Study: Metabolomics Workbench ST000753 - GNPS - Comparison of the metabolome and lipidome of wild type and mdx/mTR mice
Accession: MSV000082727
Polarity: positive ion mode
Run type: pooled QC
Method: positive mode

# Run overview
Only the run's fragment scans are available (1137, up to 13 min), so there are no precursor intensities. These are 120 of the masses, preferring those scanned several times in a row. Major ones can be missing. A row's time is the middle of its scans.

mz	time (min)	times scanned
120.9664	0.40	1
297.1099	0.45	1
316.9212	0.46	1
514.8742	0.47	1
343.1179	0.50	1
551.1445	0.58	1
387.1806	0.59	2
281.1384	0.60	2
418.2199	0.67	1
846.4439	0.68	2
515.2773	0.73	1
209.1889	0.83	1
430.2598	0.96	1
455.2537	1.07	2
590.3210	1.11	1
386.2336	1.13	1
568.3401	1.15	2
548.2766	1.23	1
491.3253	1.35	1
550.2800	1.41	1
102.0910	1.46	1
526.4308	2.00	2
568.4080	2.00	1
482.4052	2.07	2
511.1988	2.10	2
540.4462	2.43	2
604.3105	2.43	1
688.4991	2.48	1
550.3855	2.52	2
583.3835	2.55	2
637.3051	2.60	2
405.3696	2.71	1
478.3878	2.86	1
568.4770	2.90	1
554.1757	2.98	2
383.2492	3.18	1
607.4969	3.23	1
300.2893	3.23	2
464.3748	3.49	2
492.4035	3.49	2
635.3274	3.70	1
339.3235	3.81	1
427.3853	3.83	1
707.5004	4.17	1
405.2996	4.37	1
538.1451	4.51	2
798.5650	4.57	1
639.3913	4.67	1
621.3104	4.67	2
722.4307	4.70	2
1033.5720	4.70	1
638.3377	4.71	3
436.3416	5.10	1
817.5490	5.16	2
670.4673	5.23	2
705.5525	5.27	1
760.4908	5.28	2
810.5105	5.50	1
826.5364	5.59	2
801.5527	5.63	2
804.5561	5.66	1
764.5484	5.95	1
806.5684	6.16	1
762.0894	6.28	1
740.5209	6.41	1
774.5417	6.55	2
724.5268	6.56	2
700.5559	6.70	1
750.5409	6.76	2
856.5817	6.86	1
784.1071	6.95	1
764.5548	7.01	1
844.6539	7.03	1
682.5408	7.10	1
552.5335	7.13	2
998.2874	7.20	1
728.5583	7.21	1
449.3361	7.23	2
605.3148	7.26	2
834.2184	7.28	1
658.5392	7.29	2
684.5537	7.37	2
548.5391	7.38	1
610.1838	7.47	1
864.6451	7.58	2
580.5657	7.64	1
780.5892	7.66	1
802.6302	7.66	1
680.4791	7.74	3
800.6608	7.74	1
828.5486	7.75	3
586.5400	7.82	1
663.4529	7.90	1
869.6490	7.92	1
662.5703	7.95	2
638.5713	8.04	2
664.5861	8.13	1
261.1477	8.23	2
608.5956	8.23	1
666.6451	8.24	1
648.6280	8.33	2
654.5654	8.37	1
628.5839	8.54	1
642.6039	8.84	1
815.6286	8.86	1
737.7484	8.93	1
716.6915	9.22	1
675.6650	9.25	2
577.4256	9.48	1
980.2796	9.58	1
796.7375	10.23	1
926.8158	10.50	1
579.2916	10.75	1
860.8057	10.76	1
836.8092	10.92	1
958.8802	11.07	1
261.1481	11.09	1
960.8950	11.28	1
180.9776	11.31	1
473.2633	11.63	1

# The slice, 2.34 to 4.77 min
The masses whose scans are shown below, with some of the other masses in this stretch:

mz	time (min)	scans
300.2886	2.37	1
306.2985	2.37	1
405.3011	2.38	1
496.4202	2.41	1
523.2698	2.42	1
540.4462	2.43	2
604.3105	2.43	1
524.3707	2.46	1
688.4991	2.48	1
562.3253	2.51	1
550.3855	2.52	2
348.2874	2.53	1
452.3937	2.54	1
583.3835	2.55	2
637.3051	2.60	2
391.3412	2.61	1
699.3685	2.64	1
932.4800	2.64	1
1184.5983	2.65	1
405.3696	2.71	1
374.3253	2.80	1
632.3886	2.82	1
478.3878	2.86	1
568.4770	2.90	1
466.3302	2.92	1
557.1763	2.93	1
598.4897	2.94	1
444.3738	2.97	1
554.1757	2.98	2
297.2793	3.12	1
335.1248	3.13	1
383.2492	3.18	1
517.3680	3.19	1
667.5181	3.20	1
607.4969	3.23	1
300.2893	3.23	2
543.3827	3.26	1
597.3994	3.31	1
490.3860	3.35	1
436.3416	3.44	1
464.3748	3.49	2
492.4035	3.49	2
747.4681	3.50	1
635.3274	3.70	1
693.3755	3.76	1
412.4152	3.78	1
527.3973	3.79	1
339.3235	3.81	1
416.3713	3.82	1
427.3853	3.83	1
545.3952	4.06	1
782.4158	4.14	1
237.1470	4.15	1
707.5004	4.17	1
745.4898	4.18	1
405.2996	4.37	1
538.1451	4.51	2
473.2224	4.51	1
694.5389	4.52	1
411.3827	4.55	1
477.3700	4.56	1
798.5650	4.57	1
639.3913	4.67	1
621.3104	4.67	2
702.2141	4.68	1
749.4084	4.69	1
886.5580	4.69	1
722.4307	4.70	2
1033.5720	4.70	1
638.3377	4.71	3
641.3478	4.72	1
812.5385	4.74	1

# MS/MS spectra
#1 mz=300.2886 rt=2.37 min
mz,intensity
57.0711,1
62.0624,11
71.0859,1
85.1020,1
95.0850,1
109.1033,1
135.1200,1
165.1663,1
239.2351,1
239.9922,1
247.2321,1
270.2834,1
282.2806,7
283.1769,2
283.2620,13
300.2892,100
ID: C18H38NO2+; most likely C18H37NO2 as [M+H]+. No structure assigned. Likely class: Organonitrogen compounds.

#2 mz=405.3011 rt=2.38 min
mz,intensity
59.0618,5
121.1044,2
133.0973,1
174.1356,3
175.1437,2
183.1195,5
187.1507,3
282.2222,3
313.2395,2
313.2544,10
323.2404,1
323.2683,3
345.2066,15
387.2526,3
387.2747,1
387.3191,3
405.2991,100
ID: Tentative composition C25H41O4+. This scan alone may not settle the call.

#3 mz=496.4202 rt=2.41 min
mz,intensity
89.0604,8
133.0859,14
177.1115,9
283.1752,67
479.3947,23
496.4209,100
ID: C26H58NO7+; most likely C26H54O7 as [M+NH4]+. No structure assigned.

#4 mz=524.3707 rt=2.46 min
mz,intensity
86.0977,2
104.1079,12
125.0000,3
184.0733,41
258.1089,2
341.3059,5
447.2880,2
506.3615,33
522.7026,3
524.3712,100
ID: Level 3: LPC 18:0 | C26H54NO7P | [M+H]+. The spectrum gives chain length, not branching or attachment site.

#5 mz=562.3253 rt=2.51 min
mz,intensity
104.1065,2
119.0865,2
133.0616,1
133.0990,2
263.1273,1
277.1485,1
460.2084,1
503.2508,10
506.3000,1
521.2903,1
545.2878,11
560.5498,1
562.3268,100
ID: Comes out with scan 4, and the two masses fit one molecule, C26H54NO7P, as [M+H]+ there and [M+K]+ here. So this ion is probably C26H54KNO7P+.

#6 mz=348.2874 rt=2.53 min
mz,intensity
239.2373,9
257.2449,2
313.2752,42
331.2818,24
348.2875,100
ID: Ion formula C20H39NNaO2+; adduct and structure open. This ion alone may not settle the call.

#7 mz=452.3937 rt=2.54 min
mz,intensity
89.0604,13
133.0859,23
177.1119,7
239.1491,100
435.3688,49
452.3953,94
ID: C24H54NO6+; most likely C24H50O6 as [M+NH4]+. No structure assigned.
Chance of each structure for C24H50O6 [M+NH4]+:
CCCCCCCCCCCCCCOCCOCCOCCOCCOCCO 0.43
CCCCCCCCCCCCC(C)OCCOCCOCCOCCOCCO (in silico) 0.05
not listed 0.52

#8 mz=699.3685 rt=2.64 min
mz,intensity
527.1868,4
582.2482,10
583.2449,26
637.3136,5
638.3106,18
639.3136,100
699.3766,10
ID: Unknown.

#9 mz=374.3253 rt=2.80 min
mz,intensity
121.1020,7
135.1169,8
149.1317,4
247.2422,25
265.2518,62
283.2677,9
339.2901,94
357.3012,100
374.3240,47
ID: [M+NH4]+ of MG 18:1, C21H40O4.

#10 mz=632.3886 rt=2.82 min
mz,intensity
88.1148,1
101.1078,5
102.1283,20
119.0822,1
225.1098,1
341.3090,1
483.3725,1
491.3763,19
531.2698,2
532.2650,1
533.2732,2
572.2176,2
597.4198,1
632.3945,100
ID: Small ions: 102.1283 C6H16N+, 101.1078 C5H13N2+.

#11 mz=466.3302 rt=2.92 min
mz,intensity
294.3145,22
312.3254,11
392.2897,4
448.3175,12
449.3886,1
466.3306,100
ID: C23H49NO6P+; most likely C23H48NO6P as [M+H]+. No structure assigned. Likely class: Glycerophospholipids.

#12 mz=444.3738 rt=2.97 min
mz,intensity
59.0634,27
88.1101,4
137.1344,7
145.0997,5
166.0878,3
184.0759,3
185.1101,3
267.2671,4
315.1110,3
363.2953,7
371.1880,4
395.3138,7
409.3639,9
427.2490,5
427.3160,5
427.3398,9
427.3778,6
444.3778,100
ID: Not annotated.

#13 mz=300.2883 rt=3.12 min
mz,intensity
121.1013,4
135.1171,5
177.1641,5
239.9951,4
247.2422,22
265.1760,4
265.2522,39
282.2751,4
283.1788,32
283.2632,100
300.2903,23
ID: Ion formula C18H38NO2+; adduct and structure open.

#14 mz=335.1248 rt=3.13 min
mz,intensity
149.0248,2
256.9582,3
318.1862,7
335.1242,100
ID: Ion formula C19H20NaO4+; adduct and structure open. This ion alone may not settle the call.

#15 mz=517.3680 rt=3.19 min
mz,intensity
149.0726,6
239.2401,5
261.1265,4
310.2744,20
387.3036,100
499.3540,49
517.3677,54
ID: C27H53N2O5S+; most likely C27H52N2O5S as [M+H]+. No structure assigned. Likely class: Fatty Acyls.
Chance of each structure for C27H52N2O5S [M+H]+:
CCCCCCCCCCCCCCCC(=O)SCCNC(=O)CCNC(=O)C(O)C(C)(C)CO (in silico) 0.17
not listed 0.83

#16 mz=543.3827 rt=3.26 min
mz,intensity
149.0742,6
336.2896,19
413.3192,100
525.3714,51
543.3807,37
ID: C29H55N2O5S+; most likely C29H54N2O5S as [M+H]+. No structure assigned. Likely class: Fatty Acyls.
Chance of each structure for C29H54N2O5S [M+H]+:
CCCCCCCCC=CCCCCCCCC(=O)SCCNC(=O)CCNC(=O)C(O)C(C)(C)CO (in silico) 0.17
not listed 0.83

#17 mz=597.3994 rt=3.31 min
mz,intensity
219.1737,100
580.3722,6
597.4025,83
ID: Ranked ion formulas (unconfirmed): C34H53N4O5+ 0.12.

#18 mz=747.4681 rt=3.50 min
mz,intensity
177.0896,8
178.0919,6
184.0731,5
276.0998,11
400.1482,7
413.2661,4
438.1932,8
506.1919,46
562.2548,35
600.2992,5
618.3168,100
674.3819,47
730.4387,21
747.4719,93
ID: Losses from the precursor: NH3 to 730.4387. Ranked ion formulas (unconfirmed): C43H63N4O7+ 0.22.

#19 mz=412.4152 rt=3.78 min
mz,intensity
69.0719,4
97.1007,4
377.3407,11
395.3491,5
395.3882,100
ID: Losses from the precursor: NH3 to 395.3882. Ranked ion formulas (unconfirmed): C26H54NO2+ 0.88. If right, neutral C26H53NO2, [M+H]+.

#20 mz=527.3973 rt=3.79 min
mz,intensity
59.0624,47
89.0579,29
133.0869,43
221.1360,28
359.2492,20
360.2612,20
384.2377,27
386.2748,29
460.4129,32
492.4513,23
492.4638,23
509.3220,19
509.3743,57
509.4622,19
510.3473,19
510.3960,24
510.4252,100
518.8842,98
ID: Small ions: 133.0869 C6H13O3+. Possible markers: 133.0869 (polyethylene glycol unit).

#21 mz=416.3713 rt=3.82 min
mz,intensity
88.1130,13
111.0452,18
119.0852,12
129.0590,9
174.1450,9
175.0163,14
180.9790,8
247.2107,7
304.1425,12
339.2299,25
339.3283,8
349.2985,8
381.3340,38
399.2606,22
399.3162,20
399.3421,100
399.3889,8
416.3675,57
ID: Losses from the precursor: H2O + NH3 to 381.3340. Small ions: 119.0852 C9H11+, 88.1130 C5H14N+.

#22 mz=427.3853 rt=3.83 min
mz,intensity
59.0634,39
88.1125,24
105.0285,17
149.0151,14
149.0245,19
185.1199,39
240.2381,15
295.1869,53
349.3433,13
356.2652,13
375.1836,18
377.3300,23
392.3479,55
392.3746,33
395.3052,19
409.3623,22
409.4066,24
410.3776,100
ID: Losses from the precursor: H2O + NH3 to 392.3479. Small ions: 88.1125 C5H14N+.

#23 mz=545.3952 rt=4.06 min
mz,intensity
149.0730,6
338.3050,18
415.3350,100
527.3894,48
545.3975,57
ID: C29H57N2O5S+; most likely C29H56N2O5S as [M+H]+. No structure assigned. Likely class: Fatty Acyls.
Chance of each structure for C29H56N2O5S [M+H]+:
CCCCCCCCCCCCCCCCCC(=O)SCCNC(=O)CCNC(=O)C(O)C(C)(C)CO (in silico) 0.17
not listed 0.83

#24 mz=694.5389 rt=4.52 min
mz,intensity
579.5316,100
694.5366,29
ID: Ion formula C37H77NO8P+; adduct and structure open.

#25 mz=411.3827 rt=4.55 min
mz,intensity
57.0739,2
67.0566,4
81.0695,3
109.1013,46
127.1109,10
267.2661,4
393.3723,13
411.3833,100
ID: Ion formula C26H51O3+; adduct and structure open. Likely class: Fatty Acyls.

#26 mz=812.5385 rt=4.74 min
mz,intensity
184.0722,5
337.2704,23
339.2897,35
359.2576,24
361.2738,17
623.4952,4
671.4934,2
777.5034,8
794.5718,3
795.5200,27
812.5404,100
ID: Tentative composition C44H79NO10P+.

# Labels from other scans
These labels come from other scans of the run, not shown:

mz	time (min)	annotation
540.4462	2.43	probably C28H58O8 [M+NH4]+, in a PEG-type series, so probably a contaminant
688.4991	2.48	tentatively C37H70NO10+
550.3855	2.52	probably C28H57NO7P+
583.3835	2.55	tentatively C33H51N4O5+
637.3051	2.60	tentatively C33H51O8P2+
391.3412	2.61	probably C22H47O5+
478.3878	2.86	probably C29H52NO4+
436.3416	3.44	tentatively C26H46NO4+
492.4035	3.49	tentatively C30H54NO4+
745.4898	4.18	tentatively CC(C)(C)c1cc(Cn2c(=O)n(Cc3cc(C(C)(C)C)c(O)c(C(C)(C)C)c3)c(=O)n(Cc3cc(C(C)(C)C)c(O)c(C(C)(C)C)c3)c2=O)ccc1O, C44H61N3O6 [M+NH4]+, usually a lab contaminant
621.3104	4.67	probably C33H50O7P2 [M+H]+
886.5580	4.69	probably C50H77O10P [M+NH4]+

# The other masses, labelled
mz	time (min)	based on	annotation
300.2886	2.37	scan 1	probably C18H37NO2 [M+H]+
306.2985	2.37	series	probably a PEG-type polymer or detergent, one of a series with steps of C2H4O
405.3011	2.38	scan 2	tentatively C25H41O4+
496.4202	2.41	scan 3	probably C26H54O7 [M+NH4]+, in a PEG-type series, so probably a contaminant
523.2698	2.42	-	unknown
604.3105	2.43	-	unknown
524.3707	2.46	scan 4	LPC 18:0, C26H54NO7P [M+H]+
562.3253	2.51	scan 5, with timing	probably [M+K]+ of the molecule that gives 524.3707 (LPC 18:0)
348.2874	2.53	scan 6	probably C20H39NNaO2+
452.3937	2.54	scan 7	probably C24H50O6 [M+NH4]+, in a PEG-type series, so probably a contaminant
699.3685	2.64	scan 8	unknown
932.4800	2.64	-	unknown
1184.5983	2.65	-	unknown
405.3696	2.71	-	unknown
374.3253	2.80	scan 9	MG 18:1, C21H40O4 [M+NH4]+
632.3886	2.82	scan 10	unknown
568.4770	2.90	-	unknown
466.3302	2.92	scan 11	probably C23H48NO6P [M+H]+
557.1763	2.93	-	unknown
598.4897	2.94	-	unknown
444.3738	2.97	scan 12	unknown
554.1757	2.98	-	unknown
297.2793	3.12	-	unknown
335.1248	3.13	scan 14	probably C19H20NaO4+
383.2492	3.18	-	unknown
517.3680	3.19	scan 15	probably C27H52N2O5S [M+H]+
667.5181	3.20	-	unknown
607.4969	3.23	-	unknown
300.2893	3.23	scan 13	C18H38NO2+
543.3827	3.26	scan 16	probably C29H54N2O5S [M+H]+
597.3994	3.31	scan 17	unknown
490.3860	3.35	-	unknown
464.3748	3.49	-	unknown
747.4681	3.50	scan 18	unknown
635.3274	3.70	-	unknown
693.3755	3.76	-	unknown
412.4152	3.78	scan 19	unknown
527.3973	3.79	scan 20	unknown
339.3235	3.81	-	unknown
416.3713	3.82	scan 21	unknown
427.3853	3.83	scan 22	unknown
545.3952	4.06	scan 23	probably C29H56N2O5S [M+H]+
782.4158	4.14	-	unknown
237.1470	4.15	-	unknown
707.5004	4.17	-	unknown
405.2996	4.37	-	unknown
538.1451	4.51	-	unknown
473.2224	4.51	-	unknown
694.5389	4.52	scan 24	probably C37H77NO8P+
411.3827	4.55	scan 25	C26H51O3+
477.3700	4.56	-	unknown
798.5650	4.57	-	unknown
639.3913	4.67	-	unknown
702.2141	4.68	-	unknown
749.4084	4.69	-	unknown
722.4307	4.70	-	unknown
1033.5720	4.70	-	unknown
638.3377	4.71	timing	probably [M+NH4]+ of the molecule that gives 621.3104 (C33H50O7P2)
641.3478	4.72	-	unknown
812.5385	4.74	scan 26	tentatively C44H79NO10P+

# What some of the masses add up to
- At 2.46 min, 2 masses probably come from one molecule, LPC 18:0 (C26H54NO7P): 524.3707 [M+H]+ and 562.3253 [M+K]+.
- At 4.67 min, 2 masses probably come from one molecule, C33H50O7P2: 621.3104 [M+H]+ and 638.3377 [M+NH4]+.